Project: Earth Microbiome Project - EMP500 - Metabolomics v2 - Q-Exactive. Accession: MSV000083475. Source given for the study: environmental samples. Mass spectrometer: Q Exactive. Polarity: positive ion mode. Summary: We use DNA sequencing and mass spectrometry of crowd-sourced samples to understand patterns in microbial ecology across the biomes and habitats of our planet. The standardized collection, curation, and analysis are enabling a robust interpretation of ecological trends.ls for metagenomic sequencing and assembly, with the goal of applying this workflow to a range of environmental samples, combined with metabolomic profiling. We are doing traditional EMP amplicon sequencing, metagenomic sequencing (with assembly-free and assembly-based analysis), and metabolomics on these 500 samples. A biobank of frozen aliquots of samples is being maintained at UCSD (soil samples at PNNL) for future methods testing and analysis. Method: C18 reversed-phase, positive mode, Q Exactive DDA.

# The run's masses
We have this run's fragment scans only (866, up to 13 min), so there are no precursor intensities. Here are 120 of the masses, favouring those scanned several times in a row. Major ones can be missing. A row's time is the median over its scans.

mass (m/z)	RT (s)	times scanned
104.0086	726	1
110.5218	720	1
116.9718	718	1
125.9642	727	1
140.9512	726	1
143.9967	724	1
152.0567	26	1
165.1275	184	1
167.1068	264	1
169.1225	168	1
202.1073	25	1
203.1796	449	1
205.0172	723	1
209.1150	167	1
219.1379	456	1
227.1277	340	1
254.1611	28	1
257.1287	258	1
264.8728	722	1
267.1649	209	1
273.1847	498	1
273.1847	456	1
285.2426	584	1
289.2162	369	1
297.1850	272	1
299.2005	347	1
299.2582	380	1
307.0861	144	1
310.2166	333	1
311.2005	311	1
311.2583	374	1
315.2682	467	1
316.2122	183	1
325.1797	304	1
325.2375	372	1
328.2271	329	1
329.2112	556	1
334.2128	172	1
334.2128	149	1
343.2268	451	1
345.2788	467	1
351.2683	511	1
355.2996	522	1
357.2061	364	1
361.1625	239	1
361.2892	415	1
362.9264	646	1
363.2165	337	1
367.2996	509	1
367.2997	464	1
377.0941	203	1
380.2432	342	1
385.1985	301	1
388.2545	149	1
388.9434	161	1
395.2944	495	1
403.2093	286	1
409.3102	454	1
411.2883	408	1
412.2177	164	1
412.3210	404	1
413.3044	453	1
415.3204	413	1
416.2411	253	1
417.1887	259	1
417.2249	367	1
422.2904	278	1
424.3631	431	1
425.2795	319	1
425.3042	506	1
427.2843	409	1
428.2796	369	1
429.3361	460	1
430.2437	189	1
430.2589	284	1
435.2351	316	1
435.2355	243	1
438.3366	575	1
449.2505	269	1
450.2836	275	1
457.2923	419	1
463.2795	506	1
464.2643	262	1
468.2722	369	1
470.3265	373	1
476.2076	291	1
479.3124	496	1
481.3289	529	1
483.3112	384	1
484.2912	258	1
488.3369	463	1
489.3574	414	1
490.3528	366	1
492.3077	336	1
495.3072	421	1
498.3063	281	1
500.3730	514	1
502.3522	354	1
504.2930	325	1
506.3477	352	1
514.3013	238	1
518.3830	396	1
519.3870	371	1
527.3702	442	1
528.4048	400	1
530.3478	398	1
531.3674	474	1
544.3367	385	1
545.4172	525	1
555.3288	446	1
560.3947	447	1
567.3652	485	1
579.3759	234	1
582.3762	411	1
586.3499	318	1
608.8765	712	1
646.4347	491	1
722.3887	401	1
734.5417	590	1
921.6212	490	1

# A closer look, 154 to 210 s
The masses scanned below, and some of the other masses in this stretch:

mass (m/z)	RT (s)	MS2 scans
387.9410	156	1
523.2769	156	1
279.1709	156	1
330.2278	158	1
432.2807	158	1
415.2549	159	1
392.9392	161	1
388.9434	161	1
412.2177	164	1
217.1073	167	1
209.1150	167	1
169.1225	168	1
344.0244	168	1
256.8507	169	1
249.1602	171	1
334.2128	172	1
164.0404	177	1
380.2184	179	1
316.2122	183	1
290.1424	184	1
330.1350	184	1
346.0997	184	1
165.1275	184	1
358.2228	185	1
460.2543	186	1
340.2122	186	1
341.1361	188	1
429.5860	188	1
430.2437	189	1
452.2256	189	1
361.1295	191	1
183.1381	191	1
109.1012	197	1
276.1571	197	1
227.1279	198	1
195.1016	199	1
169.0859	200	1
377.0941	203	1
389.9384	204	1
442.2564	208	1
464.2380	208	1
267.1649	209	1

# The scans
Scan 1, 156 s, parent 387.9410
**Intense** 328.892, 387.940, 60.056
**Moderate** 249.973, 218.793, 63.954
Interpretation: Likely formula C11H11Br2N5O ([M+H]+, ion C11H12Br2N5O+). Class: Carboxylic acids and derivatives.
Peak formulas, by exact mass:
- 249.973: C8H5BrN5+
- 328.892: C10H7Br2N2O+ (loss of CH5N3)
- 387.940: precursor
Possible structures for C11H11Br2N5O [M+H]+ (probability):
- cylindradine A, NC1=NC2c3[nH]c(Br)c(Br)c3C(=O)N3CCCC23N1, p=0.17
- Dibromoisophakellin, N=C1NC2c3c([nH]c(Br)c3Br)C(=O)N3CCCC23N1, p=0.13
- Dibromophakellin - CASMI2016 Category 1 - Challenge 6, NC1=NC2n3c(cc(Br)c3Br)C(=O)N3CCCC23N1, p=0.06
- something else, p=0.64

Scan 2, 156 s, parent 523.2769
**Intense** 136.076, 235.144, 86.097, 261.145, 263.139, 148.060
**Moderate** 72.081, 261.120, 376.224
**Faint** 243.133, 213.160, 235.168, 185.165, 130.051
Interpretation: Likely formula C25H38N4O8 ([M+H]+, ion C25H39N4O8+). Class: Polypeptides.
Peak formulas, by exact mass:
- 72.081: C4H10N+
- 86.097: C5H12N+
- 130.051: C5H8NO3+
- 136.076: C8H10NO+
- 148.060: C5H10NO4+
- 185.165: C10H21N2O+
- 213.160: C11H21N2O2+
- 235.144: C13H19N2O2+
- 261.120: C9H17N4O5+
- 261.145: C11H21N2O5+
- 263.139: C14H19N2O3+
- 376.224: C20H30N3O4+

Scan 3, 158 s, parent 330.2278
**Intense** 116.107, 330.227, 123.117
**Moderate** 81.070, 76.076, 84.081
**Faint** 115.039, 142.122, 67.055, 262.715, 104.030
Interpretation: Likely formula C17H31NO5 ([M+H]+, ion C17H32NO5+). Class: Fatty Acyls.
Peak formulas, by exact mass:
- 76.076: C3H10NO+
- 81.070: C6H9+
- 84.081: C5H10N+
- 115.039: C5H7O3+
- 116.107: C6H14NO+
- 123.117: C9H15+
- 330.227: precursor
Possible structures for C17H31NO5 [M+H]+ (probability):
- COCCN1C(C)(C)CC(OC(=O)CCCC(=O)O)CC1(C)C (in silico), p=0.09
- COCCN1C(C)(C)CC(OC(=O)CCC(=O)OC)CC1(C)C (in silico), p=0.06
- something else, p=0.85

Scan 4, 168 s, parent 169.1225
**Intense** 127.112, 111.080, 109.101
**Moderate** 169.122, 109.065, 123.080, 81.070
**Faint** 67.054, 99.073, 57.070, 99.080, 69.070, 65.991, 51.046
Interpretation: Composition C10H17O2+; not identified further.
Peak formulas, by exact mass:
- 67.054: C5H7+
- 81.070: C6H9+ (loss of C4H8O2)
- 109.065: C7H9O+ (loss of C3H8O)
- 109.101: C8H13+ (loss of C2H4O2)
- 111.080: C7H11O+ (loss of C3H6O)
- 123.080: C8H11O+ (loss of C2H6O)
- 127.112: C8H15O+ (loss of C2H2O)
- 169.122: precursor

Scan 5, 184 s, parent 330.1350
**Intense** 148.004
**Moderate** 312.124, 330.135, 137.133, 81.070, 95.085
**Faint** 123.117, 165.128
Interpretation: Likely formula C13H25NO5S ([M+Na]+, ion C13H25NNaO5S+).
Peak formulas, by exact mass:
- 81.070: C6H9+
- 95.085: C7H11+
- 137.133: C10H17+
- 312.124: C13H23NNaO4S+ (loss of H2O)
- 330.135: precursor

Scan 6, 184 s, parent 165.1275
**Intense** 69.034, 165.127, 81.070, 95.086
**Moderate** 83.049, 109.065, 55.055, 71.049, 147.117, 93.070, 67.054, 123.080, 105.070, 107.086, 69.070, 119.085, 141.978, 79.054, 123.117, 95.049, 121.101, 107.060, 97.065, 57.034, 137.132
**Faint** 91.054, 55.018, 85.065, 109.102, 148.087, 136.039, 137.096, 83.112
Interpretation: Composition C11H17O+; not identified further.
Peak formulas, by exact mass:
- 55.018: C3H3O+
- 55.055: C4H7+
- 57.034: C3H5O+
- 67.054: C5H7+ (loss of C6H10O)
- 69.034: C4H5O+ (loss of C7H12)
- 69.070: C5H9+ (loss of C6H8O)
- 71.049: C4H7O+ (loss of C7H10)
- 79.054: C6H7+ (loss of C5H10O)
- 81.070: C6H9+ (loss of C5H8O)
- 83.049: C5H7O+ (loss of C6H10)
- 85.065: C5H9O+ (loss of C6H8)
- 91.054: C7H7+ (loss of C4H10O)
- 93.070: C7H9+ (loss of C4H8O)
- 95.049: C6H7O+ (loss of C5H10)
- 95.086: C7H11+ (loss of C4H6O)
- 97.065: C6H9O+ (loss of C5H8)
- 105.070: C8H9+ (loss of C3H8O)
- 107.086: C8H11+ (loss of C3H6O)
- 109.065: C7H9O+ (loss of C4H8)
- 109.102: C8H13+ (loss of C3H4O)
- 119.085: C9H11+ (loss of C2H6O)
- 123.080: C8H11O+ (loss of C3H6)
- 123.117: C9H15+ (loss of C2H2O)
- 137.132: C10H17+ (loss of CO)
- 147.117: C11H15+ (loss of H2O)
- 165.127: precursor

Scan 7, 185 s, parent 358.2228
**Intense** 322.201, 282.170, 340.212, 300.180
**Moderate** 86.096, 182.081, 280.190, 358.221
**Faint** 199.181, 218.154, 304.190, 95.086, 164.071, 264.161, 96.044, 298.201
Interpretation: Likely formula C18H31NO6 ([M+H]+, ion C18H32NO6+).
Peak formulas, by exact mass:
- 86.096: C5H12N+
- 182.081: C9H12NO3+
- 280.190: C16H26NO3+ (loss of C2H6O3)
- 282.170: C15H24NO4+ (loss of C3H8O2)
- 300.180: C15H26NO5+ (loss of C3H6O)
- 322.201: C18H28NO4+ (loss of 2 H2O)
- 340.212: C18H30NO5+ (loss of H2O)
- 358.221: precursor

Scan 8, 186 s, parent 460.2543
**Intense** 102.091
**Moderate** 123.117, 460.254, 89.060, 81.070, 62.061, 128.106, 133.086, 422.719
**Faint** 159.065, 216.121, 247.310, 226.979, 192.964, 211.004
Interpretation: Tentative formulas, best first: C22H38NO9+, score 0.79. Under C22H38NO9+: fragments: 159.065 C7H11O4+, 123.117 C9H15+, 89.060 C4H9O2+, 81.070 C6H9+. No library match.

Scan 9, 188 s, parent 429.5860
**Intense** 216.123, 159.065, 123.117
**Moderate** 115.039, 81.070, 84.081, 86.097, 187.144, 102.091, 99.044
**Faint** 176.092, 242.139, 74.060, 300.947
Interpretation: Small ions: 159.065 C7H11O4+, 123.117 C9H15+, 115.039 C5H7O3+, 102.091 C5H12NO+, 99.044 C5H7O2+, 86.097 C5H12N+, 84.081 C5H10N+, 81.070 C6H9+. No formula scored well. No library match.

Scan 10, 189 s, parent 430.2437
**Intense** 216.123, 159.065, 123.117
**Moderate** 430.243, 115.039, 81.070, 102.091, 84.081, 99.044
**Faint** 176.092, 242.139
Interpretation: Composition C21H36NO8+; not identified further. Class: Carboxylic acids and derivatives.
Peak formulas, by exact mass:
- 81.070: C6H9+
- 84.081: C5H10N+
- 99.044: C5H7O2+
- 102.091: C5H12NO+
- 115.039: C5H7O3+
- 123.117: C9H15+
- 159.065: C7H11O4+
- 216.123: C10H18NO4+
- 430.243: precursor

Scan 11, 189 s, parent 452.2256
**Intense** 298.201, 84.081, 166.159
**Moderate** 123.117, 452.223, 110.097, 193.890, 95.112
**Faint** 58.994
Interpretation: Tentatively COC(=O)CCC(=O)OCCN1C(C)(C)CC(OC(=O)CCC(=O)OC)CC1(C)C (C21H35NO8, [M+Na]+).
Peak formulas, by exact mass:
- 84.081: C5H10N+
- 110.097: C7H12N+
- 123.117: C9H15+
- 166.159: C11H20N+
- 298.201: C16H28NO4+
- 452.223: precursor
Possible structures for C21H35NO8 [M+Na]+ (probability):
- COC(=O)CCC(=O)OCCN1C(C)(C)CC(OC(=O)CCC(=O)OC)CC1(C)C, p=0.52
- something else, p=0.48

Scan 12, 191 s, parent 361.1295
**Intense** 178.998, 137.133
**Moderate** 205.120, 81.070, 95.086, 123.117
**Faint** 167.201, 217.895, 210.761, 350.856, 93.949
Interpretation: Small ions: 137.133 C10H17+, 123.117 C9H15+, 95.086 C7H11+, 81.070 C6H9+. No formula scored well. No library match.

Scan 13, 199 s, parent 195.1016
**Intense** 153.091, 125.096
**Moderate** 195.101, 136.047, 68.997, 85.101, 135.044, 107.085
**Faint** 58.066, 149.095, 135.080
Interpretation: Composition C11H15O3+; not identified further.
Peak formulas, by exact mass:
- 68.997: C3HO2+
- 107.085: C8H11+ (loss of C3H4O3)
- 125.096: C8H13O+ (loss of C3H2O2)
- 135.044: C8H7O2+ (loss of C3H8O)
- 149.095: C10H13O+ (loss of CH2O2)
- 153.091: C9H13O2+ (loss of C2H2O)
- 195.101: precursor

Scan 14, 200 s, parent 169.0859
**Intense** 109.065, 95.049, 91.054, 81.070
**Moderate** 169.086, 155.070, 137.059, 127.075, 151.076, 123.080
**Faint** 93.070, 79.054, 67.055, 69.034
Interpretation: Composition C9H13O3+; not identified further.
Peak formulas, by exact mass:
- 81.070: C6H9+ (loss of C3H4O3)
- 91.054: C7H7+ (loss of C2H6O3)
- 95.049: C6H7O+ (loss of C3H6O2)
- 109.065: C7H9O+ (loss of C2H4O2)
- 123.080: C8H11O+ (loss of CH2O2)
- 127.075: C7H11O2+ (loss of C2H2O)
- 137.059: C8H9O2+ (loss of CH4O)
- 151.076: C9H11O2+ (loss of H2O)
- 155.070: C8H11O3+ (loss of CH2)
- 169.086: precursor

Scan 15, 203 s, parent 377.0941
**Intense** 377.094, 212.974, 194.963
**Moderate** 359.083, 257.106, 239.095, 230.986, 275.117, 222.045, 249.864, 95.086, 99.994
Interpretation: Losses from the precursor: H2O to 359.083. Small ions: 95.086 C7H11+. No formula scored well. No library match.

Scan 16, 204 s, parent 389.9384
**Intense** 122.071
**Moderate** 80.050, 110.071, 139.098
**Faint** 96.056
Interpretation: Small ions: 139.098 C6H11N4+, 122.071 C6H8N3+, 110.071 C5H8N3+, 80.050 C5H6N+. No formula scored well. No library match.

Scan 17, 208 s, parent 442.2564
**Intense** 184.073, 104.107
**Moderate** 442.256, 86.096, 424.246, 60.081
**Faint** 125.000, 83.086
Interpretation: A weak lead: LPC 11:0;O, C19H40NO8P, [M+H]+.
Peak formulas, by exact mass:
- 60.081: C3H10N+
- 86.096: C5H12N+
- 104.107: C5H14NO+
- 125.000: C2H6O4P+
- 184.073: C5H15NO4P+
- 424.246: C19H39NO7P+ (loss of H2O)
- 442.256: precursor

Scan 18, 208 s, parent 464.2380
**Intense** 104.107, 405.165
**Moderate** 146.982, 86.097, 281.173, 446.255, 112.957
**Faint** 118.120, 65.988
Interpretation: Appears at about the same time as scan 17, and the two masses fit one molecule, C19H40NO8P, as [M+H]+ there and [M+Na]+ here. A weak lead: LPC 11:0;O, C19H40NO8P, [M+Na]+.
Peak formulas, by exact mass:
- 86.097: C5H12N+
- 104.107: C5H14NO+
- 146.982: C2H5NaO4P+
- 281.173: C14H26NaO4+
- 405.165: C16H31NaO8P+ (loss of C3H9N)

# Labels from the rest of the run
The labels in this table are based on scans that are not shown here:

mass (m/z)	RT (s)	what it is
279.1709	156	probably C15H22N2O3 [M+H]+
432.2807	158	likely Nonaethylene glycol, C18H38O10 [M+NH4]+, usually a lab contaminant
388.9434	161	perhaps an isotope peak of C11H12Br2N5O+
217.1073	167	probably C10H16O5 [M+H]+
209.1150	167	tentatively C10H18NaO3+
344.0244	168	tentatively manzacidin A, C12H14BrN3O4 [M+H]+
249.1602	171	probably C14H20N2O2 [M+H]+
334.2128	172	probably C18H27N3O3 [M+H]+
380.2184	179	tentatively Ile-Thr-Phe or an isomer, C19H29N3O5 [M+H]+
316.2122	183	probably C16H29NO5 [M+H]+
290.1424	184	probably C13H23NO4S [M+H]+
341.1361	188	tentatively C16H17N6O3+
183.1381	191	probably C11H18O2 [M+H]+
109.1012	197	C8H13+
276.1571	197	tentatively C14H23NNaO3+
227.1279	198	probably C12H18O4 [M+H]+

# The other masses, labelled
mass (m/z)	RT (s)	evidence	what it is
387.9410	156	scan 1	probably C11H11Br2N5O [M+H]+
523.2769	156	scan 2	probably C25H38N4O8 [M+H]+
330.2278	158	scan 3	probably C17H31NO5 [M+H]+
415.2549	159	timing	probably [M+H]+ of the molecule that gives 432.2807 (likely Nonaethylene glycol), usually a lab contaminant
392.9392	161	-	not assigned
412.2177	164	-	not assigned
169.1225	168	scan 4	C10H17O2+
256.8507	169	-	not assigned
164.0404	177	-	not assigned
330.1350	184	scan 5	probably C13H25NO5S [M+Na]+
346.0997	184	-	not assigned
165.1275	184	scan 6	C11H17O+
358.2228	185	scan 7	probably C18H31NO6 [M+H]+
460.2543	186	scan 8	not assigned
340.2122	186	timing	probably [M+H-H2O]+ of the molecule that gives 358.2228 (C18H31NO6)
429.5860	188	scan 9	not assigned
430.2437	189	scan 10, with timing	probably [M+H]+ of the molecule that gives 452.2256 (C21H35NO8), usually a lab contaminant
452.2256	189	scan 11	tentatively COC(=O)CCC(=O)OCCN1C(C)(C)CC(OC(=O)CCC(=O)OC)CC1(C)C, C21H35NO8 [M+Na]+, usually a lab contaminant
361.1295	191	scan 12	not assigned
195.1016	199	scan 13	C11H15O3+
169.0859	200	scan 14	C9H13O3+
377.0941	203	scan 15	not assigned
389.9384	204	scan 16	not assigned
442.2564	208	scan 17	tentatively LPC 11:0;O, C19H40NO8P [M+H]+
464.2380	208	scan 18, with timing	probably [M+Na]+ of the molecule that gives 442.2564 (tentatively LPC 11:0;O)
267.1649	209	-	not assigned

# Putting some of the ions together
- At 158 s, 2 masses probably come from one molecule, likely Nonaethylene glycol (C18H38O10), usually a lab contaminant: 432.2807 [M+NH4]+ and 415.2549 [M+H]+.
- At 185 s, 2 masses probably come from one molecule, C18H31NO6: 358.2228 [M+H]+ and 340.2122 [M+H-H2O]+.
- At 189 s, 2 masses probably come from one molecule, tentatively COC(=O)CCC(=O)OCCN1C(C)(C)CC(OC(=O)CCC(=O)OC)CC1(C)C (C21H35NO8), usually a lab contaminant: 452.2256 [M+Na]+ and 430.2437 [M+H]+.
- At 208 s, 2 masses probably come from one molecule, tentatively LPC 11:0;O (C19H40NO8P): 442.2564 [M+H]+ and 464.2380 [M+Na]+.